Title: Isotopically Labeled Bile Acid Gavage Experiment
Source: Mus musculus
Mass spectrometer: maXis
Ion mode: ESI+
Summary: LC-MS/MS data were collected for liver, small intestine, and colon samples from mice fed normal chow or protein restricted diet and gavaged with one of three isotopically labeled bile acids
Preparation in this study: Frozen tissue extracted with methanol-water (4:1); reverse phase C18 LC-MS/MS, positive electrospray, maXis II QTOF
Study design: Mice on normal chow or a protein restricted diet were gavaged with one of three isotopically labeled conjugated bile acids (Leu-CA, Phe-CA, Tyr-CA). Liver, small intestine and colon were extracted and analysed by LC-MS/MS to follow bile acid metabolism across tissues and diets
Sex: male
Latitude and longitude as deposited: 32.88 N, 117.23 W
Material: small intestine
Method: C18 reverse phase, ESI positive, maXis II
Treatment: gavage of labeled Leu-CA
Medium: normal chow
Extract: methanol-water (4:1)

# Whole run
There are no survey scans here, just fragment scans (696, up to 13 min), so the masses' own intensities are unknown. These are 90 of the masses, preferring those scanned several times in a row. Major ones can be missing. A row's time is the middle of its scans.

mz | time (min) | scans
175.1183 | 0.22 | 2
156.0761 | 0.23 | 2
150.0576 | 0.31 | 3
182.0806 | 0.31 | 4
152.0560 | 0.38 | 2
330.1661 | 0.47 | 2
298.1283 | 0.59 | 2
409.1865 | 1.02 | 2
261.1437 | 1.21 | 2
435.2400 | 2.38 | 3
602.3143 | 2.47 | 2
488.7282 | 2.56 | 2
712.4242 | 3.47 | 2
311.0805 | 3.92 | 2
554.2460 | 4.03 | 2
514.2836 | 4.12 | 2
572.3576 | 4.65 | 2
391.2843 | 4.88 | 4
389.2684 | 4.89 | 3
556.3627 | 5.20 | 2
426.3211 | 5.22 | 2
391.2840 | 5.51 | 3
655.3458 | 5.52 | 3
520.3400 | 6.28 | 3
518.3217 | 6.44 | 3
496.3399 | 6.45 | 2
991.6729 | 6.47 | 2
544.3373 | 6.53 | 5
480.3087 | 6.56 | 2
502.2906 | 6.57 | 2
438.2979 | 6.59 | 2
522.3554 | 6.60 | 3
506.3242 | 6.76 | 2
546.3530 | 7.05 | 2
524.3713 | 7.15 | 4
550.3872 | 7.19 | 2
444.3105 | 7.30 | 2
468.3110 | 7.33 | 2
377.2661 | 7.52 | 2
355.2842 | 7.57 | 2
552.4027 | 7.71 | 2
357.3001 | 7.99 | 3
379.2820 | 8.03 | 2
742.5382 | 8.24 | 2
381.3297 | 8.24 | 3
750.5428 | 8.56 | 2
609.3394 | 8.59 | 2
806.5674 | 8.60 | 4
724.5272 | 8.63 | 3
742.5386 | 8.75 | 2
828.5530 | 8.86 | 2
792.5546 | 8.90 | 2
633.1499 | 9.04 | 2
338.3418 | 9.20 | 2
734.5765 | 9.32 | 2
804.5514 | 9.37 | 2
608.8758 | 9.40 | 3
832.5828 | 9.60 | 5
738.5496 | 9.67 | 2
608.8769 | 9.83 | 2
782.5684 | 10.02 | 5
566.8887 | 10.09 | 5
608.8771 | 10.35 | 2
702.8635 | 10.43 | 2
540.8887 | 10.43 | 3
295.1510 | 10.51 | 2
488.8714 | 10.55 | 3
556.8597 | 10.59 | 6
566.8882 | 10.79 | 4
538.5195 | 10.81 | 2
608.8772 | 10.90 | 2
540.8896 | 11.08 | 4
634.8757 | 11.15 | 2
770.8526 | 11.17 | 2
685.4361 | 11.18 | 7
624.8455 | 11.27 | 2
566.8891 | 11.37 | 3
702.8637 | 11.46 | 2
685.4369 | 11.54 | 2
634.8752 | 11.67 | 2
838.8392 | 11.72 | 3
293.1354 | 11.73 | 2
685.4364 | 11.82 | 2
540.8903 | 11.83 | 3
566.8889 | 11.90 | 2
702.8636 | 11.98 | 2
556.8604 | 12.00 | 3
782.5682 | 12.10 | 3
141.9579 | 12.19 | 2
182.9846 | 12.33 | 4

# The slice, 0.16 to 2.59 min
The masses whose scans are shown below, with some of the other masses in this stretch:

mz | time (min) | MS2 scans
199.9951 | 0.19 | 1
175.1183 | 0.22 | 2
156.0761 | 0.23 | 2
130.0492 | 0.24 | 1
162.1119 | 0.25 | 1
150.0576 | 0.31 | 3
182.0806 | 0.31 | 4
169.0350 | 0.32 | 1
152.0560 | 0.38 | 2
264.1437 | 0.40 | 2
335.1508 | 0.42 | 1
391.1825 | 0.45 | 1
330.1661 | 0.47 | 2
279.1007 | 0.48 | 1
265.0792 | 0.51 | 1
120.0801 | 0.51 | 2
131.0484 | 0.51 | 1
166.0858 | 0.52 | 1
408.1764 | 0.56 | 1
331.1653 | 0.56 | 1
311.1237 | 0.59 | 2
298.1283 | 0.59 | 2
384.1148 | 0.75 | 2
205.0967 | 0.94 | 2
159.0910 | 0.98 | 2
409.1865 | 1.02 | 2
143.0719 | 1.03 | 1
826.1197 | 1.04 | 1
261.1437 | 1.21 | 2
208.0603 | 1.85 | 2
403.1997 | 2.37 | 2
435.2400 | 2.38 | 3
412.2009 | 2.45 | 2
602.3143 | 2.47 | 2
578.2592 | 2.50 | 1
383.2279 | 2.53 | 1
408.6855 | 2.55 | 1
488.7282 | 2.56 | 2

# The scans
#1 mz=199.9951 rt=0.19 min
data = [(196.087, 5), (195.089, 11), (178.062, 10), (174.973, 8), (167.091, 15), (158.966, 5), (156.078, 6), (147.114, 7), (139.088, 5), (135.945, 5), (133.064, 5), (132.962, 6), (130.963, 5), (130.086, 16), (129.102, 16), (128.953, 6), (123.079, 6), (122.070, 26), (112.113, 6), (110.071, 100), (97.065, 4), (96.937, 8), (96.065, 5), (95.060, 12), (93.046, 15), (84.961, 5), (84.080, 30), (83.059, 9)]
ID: Unassigned.

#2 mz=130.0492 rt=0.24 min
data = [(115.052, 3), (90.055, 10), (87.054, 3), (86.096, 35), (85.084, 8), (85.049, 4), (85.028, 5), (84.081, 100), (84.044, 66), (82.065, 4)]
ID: Ion formula C5H8NO3+; adduct and structure open. Much of the strong signal is not assigned to this ion.

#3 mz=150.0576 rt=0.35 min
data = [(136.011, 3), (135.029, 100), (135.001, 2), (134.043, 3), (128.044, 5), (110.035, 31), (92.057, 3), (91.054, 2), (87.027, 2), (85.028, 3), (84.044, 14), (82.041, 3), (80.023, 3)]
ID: Ion formula C5H12NO2S+; adduct and structure open. This scan alone may not settle the call. Much of the strong signal is not assigned to this ion.

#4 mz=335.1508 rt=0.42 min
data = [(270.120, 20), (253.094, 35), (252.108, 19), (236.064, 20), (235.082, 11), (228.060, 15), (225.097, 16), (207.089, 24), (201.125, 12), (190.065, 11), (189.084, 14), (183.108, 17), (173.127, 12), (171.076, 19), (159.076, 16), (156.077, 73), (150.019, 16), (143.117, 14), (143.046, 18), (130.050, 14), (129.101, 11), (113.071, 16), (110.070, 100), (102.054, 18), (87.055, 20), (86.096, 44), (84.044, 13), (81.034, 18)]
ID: Fragments with one fitting formula: 113.071 C5H9N2O+, 87.055 C3H7N2O+, 86.096 C5H12N+, 84.044 C4H6NO+. Often a marker: 86.096 (leucine or isoleucine immonium); isomers are possible.

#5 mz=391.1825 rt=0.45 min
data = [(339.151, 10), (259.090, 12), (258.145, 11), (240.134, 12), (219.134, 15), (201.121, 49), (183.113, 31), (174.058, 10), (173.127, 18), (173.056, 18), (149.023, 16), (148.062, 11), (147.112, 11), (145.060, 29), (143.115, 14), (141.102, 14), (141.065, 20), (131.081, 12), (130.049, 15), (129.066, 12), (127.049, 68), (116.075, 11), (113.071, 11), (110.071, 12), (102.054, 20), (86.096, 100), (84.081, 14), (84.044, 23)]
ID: Fragments with one fitting formula: 147.112 C6H15N2O2+, 145.060 C5H9N2O3+, 141.102 C7H13N2O+, 141.065 C6H9N2O2+, 131.081 C5H11N2O2+, 130.049 C5H8NO3+, 127.049 C5H7N2O2+, 113.071 C5H9N2O+, 110.071 C5H8N3+, 102.054 C4H8NO2+, 86.096 C5H12N+, 84.081 C5H10N+, 84.044 C4H6NO+. Often a marker: 86.096 (leucine or isoleucine immonium), 84.044 (glutamate or glutamine fragment); isomers are possible.

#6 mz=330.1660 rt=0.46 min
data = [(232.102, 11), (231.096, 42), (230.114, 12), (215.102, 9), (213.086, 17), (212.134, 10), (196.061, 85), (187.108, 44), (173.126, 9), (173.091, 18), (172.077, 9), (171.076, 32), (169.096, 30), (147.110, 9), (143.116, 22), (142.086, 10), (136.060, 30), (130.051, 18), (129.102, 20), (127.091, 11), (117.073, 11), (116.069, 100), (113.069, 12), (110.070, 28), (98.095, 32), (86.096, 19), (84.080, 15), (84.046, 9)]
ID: Ion C14H24N3O6+, likely [M+H]+ of C14H23N3O6; structure open. Estimated probability 0.77.
Peak assignments: 231.096 C9H15N2O5+ (loss of C5H9NO) | 215.102 C9H15N2O4+ | 213.086 C9H13N2O4+ | 187.108 C8H15N2O3+ | 173.091 C7H13N2O3+ | 171.076 C7H11N2O3+ | 169.096 C8H13N2O2+ | 142.086 C7H12NO2+ | 136.060 C4H10NO4+ | 129.102 C6H13N2O+ | 116.069 C5H10NO2+ | 110.070 C5H8N3+ | 86.096 C5H12N+ | 84.080 C5H10N+
Ranked candidates for C14H23N3O6 [M+H]+: Asp-Val-Pro, CC(C)C(NC(=O)C(N)CC(=O)O)C(=O)N1CCCC1C(=O)O: 0.06 | Val-Asp-Pro, CC(C)C(N)C(=O)NC(CC(=O)O)C(=O)N1CCCC1C(=O)O: 0.05 | none of these: 0.89

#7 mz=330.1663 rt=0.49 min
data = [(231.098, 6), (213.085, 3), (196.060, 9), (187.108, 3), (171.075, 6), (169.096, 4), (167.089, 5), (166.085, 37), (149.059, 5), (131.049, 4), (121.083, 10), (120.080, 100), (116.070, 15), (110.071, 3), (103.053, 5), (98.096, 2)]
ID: Tentative composition C14H24N3O6+. Estimated probability 0.73.
Peak assignments: 196.060 C9H10NO4+ | 171.075 C7H11N2O3+ | 166.085 C9H12NO2+ | 149.059 C9H9O2+ | 131.049 C9H7O+ | 120.080 C8H10N+ | 116.070 C5H10NO2+ | 103.053 C8H7+

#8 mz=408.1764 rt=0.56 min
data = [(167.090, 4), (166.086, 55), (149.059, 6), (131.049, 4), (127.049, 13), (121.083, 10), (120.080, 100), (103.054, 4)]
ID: Ion C19H26N3O7+, likely [M+H]+ of C19H25N3O7; structure open. Estimated probability 0.77.
Peak assignments: 166.086 C9H12NO2+ | 149.059 C9H9O2+ | 127.049 C5H7N2O2+ | 120.080 C8H10N+

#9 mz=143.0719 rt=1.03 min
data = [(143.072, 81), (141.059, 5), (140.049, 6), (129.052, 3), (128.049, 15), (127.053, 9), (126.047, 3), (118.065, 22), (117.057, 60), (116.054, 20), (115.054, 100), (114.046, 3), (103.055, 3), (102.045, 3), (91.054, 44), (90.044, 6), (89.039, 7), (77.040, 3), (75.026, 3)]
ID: Fragments with one fitting formula: 128.049 C9H6N+, 127.053 C10H7+, 115.054 C9H7+, 91.054 C7H7+, 89.039 C7H5+. Often a marker: 91.054 (benzyl or tropylium); isomers are possible.

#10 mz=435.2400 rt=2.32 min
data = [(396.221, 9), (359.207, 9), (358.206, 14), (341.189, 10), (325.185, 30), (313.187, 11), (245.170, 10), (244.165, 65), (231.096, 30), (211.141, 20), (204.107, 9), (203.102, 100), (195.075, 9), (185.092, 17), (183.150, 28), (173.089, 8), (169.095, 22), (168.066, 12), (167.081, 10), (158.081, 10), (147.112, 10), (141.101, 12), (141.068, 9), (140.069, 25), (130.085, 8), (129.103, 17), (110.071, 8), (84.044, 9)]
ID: Probably not a sample metabolite as such: magnesium adduct ion, MgC15H38N3O8Na+. Estimated probability 0.59.

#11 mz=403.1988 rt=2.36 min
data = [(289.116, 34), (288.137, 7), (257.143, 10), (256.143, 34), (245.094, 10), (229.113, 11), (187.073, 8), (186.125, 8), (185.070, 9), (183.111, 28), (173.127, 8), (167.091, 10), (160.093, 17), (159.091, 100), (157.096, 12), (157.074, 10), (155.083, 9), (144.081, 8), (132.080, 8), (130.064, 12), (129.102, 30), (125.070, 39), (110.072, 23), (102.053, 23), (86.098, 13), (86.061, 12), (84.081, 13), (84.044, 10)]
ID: Fragments with one fitting formula: 159.091 C10H11N2+, 144.081 C10H10N+, 132.080 C9H10N+, 129.102 C6H13N2O+, 125.070 C6H9N2O+, 84.044 C4H6NO+. Often a marker: 159.091 (tryptophan immonium); isomers are possible.

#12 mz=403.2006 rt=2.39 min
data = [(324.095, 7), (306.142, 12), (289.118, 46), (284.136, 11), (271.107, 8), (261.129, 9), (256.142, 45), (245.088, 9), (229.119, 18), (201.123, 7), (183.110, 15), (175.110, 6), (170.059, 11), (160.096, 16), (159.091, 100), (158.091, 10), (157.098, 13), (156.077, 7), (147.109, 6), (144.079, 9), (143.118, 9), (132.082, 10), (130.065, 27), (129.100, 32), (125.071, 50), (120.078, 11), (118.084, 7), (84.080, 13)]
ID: Fragments with one fitting formula: 159.091 C10H11N2+, 158.091 C6H12N3O2+, 125.071 C6H9N2O+. Often a marker: 159.091 (tryptophan immonium); isomers are possible.

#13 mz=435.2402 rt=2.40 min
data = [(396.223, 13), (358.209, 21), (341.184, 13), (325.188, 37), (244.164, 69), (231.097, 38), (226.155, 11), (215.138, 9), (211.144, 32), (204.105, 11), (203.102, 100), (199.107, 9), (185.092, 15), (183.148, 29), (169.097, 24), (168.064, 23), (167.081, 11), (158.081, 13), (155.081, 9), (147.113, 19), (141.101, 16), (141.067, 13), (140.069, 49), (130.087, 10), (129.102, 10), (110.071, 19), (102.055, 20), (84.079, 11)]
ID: Probably not a sample metabolite as such: magnesium adduct ion, MgC15H38N3O8Na+. Estimated probability 0.59.

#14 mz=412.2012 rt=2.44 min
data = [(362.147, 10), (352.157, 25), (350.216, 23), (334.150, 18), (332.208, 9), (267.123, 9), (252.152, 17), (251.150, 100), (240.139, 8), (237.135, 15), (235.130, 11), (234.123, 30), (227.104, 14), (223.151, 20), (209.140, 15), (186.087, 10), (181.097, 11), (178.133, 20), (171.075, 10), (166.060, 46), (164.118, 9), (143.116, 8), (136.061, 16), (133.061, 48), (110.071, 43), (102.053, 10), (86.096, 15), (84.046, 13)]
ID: Fragments with one fitting formula: 110.071 C5H8N3+, 86.096 C5H12N+. Often a marker: 110.071 (histidine immonium), 86.096 (leucine or isoleucine immonium); isomers are possible. Formula candidates: C18H30N5O4S+, score 0.09.

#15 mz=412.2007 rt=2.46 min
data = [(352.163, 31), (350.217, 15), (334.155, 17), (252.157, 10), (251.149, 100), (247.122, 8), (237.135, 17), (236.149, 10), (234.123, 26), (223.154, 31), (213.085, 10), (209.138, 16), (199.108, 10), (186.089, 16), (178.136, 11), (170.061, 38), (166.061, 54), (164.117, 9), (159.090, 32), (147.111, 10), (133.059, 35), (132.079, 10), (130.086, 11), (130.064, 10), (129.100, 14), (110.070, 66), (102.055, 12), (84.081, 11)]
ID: Fragments with one fitting formula: 164.117 C9H14N3+, 130.086 C6H12NO2+, 130.064 C9H8N+, 110.070 C5H8N3+, 102.055 C4H8NO2+, 84.081 C5H10N+. Often a marker: 110.070 (histidine immonium); isomers are possible.

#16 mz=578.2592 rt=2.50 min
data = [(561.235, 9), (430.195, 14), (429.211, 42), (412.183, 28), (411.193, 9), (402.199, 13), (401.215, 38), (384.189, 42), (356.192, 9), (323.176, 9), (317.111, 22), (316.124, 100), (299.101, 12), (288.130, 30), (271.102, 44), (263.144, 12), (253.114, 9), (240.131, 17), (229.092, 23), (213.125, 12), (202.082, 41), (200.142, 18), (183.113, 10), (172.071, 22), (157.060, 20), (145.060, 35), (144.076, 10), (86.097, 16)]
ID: Ion C22H40N7O9S+, likely [M+H]+ of C22H39N7O9S; structure open. Estimated probability 0.88.
Peak assignments: 430.195 C14H32N5O8S+ | 402.199 C13H32N5O7S+ | 356.192 C15H26N5O5+ | 316.124 C11H18N5O6+ | 288.130 C10H18N5O5+ | 263.144 C14H21N3S+• | 253.114 C7H17N4O6+ | 213.125 C13H15N3+• | 200.142 C14H18N+ | 183.113 C9H15N2O2+ | 172.071 C6H10N3O3+ | 157.060 C6H9N2O3+ | 145.060 C5H9N2O3+ | 144.076 C5H10N3O2+ | 86.097 C5H12N+

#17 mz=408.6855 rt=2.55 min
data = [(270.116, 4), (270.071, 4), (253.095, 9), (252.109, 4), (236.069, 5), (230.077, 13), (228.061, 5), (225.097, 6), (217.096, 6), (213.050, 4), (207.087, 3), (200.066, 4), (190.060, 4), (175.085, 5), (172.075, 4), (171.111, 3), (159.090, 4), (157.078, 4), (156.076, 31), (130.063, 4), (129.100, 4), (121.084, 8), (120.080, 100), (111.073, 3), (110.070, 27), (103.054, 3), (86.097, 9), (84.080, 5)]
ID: Fragments with one fitting formula: 156.076 C6H10N3O2+, 120.080 C8H10N+, 110.070 C5H8N3+, 84.080 C5H10N+. Often a marker: 120.080 (phenylalanine immonium), 110.070 (histidine immonium); isomers are possible.

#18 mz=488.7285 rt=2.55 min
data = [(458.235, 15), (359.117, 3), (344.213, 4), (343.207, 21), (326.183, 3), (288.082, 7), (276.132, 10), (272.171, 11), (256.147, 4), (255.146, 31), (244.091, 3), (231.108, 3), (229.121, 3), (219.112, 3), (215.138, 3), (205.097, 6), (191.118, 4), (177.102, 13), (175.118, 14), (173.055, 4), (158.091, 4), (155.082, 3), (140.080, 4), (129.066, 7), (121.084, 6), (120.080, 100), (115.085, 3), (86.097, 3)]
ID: Fragments with one fitting formula: 129.066 C5H9N2O2+, 120.080 C8H10N+. Often a marker: 120.080 (phenylalanine immonium); isomers are possible.

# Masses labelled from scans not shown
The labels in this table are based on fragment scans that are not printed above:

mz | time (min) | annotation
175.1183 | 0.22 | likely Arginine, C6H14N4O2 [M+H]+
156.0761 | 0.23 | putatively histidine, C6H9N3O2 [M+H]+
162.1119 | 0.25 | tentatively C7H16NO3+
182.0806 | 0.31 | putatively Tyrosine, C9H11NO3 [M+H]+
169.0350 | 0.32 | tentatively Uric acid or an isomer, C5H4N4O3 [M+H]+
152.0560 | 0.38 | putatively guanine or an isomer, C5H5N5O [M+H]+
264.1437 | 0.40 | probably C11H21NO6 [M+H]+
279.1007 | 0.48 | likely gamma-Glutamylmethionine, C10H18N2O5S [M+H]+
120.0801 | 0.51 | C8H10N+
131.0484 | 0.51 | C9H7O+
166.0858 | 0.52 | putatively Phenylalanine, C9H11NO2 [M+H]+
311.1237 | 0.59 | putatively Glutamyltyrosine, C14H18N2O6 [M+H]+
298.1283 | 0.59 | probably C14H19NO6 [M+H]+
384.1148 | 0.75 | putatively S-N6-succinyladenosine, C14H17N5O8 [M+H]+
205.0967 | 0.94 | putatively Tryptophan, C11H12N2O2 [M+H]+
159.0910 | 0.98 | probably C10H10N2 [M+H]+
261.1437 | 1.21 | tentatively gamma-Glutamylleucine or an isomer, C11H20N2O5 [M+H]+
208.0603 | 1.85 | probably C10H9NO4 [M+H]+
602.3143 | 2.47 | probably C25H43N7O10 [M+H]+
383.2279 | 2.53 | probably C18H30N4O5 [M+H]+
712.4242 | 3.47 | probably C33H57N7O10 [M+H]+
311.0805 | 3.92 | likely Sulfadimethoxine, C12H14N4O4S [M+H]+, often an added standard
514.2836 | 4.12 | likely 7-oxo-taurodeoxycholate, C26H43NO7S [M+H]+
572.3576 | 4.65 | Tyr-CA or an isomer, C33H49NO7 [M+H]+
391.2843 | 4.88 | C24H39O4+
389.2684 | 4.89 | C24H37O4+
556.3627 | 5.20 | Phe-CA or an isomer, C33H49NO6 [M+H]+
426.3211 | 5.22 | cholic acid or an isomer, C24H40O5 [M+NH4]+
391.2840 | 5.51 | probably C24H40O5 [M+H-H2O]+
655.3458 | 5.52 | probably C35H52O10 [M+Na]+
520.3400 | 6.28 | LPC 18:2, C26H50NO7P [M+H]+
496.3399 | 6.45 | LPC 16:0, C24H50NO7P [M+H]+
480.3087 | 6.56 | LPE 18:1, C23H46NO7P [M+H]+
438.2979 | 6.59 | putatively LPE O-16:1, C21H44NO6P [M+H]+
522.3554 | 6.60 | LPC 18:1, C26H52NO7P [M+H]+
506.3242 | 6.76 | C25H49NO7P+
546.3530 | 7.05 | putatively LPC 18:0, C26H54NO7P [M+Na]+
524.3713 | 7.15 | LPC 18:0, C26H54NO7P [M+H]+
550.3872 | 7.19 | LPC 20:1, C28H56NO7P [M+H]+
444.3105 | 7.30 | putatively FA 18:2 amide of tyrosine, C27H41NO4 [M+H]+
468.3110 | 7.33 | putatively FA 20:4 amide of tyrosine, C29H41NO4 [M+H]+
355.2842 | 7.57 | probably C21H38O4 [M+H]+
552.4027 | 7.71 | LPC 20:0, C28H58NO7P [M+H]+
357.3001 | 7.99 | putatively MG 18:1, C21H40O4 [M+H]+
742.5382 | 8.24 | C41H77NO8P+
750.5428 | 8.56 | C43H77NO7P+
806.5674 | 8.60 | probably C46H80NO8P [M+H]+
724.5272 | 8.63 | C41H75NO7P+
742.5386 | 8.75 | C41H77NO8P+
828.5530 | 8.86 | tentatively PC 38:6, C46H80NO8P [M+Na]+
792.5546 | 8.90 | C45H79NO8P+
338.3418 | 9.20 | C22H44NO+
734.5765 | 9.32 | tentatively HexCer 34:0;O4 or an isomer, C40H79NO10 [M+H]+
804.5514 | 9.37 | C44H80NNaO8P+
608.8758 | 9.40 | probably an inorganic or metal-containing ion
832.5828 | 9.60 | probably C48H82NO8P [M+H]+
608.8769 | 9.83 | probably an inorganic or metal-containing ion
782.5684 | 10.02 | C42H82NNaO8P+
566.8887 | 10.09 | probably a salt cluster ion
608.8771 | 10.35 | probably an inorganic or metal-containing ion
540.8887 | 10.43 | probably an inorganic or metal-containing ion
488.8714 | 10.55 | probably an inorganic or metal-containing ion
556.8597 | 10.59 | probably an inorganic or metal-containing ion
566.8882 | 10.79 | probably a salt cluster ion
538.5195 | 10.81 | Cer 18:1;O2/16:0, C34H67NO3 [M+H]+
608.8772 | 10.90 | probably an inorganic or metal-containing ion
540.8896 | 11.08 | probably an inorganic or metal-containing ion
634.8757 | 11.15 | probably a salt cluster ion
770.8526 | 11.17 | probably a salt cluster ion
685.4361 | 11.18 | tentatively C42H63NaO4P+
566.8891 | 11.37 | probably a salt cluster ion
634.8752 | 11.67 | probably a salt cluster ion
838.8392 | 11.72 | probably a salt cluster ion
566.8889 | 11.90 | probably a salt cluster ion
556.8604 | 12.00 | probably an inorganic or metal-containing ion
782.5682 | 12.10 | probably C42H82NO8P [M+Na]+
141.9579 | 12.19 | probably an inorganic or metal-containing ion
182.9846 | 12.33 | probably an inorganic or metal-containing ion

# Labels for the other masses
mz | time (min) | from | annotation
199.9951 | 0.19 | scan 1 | unassigned
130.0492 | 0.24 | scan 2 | probably C5H8NO3+ (the spectrum may be mixed)
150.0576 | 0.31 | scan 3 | probably C5H12NO2S+ (the spectrum may be mixed)
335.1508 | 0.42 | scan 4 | unassigned
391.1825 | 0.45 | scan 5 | unassigned
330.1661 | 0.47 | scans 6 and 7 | probably C14H23N3O6 [M+H]+
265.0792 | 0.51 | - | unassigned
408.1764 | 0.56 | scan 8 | probably C19H25N3O7 [M+H]+
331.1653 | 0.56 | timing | probably [2M+H]+ of the molecule that gives 166.0858 (putatively Phenylalanine)
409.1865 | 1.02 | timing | probably [2M+H]+ of the molecule that gives 205.0967 (putatively Tryptophan)
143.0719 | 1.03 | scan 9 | unassigned
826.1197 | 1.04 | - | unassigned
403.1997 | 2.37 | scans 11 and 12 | unassigned
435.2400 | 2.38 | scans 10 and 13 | probably a magnesium adduct ion
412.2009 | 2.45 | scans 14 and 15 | unassigned
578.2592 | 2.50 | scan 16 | probably C22H39N7O9S [M+H]+
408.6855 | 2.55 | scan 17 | unassigned
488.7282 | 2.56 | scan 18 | unassigned
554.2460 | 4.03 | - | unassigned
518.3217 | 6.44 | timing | probably [M+Na]+ of the molecule that gives 496.3399 (LPC 16:0)
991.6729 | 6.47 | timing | probably [2M+H]+ of the molecule that gives 496.3399 (LPC 16:0)
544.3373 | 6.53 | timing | probably [M+Na]+ of the molecule that gives 522.3554 (LPC 18:1)
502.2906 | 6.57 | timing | probably [M+Na]+ of the molecule that gives 480.3087 (LPE 18:1)
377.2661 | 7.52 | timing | probably [M+Na]+ of the molecule that gives 355.2842 (C21H38O4)
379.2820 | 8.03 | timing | probably [M+Na]+ of the molecule that gives 357.3001 (putatively MG 18:1)
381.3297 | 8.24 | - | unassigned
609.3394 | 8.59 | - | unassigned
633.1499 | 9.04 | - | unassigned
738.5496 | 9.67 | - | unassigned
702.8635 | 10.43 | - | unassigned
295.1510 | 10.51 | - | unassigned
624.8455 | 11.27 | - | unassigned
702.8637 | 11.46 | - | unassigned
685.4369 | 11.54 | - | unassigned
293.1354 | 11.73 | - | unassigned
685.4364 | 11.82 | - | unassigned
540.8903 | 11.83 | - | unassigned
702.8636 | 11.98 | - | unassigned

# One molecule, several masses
- At 0.52 min, 2 masses probably come from one molecule, putatively Phenylalanine (C9H11NO2): 166.0858 [M+H]+ and 331.1653 [2M+H]+.
- At 0.94 min, 2 masses probably come from one molecule, putatively Tryptophan (C11H12N2O2): 205.0967 [M+H]+ and 409.1865 [2M+H]+.
- At 6.45 min, 3 masses probably come from one molecule, LPC 16:0 (C24H50NO7P): 496.3399 [M+H]+, 518.3217 [M+Na]+ and 991.6729 [2M+H]+.
- At 6.56 min, 2 masses probably come from one molecule, LPE 18:1 (C23H46NO7P): 480.3087 [M+H]+ and 502.2906 [M+Na]+.
- At 6.60 min, 2 masses probably come from one molecule, LPC 18:1 (C26H52NO7P): 522.3554 [M+H]+ and 544.3373 [M+Na]+.
- At 7.57 min, 2 masses probably come from one molecule, C21H38O4: 355.2842 [M+H]+ and 377.2661 [M+Na]+.
- At 7.99 min, 2 masses probably come from one molecule, putatively MG 18:1 (C21H40O4): 357.3001 [M+H]+ and 379.2820 [M+Na]+.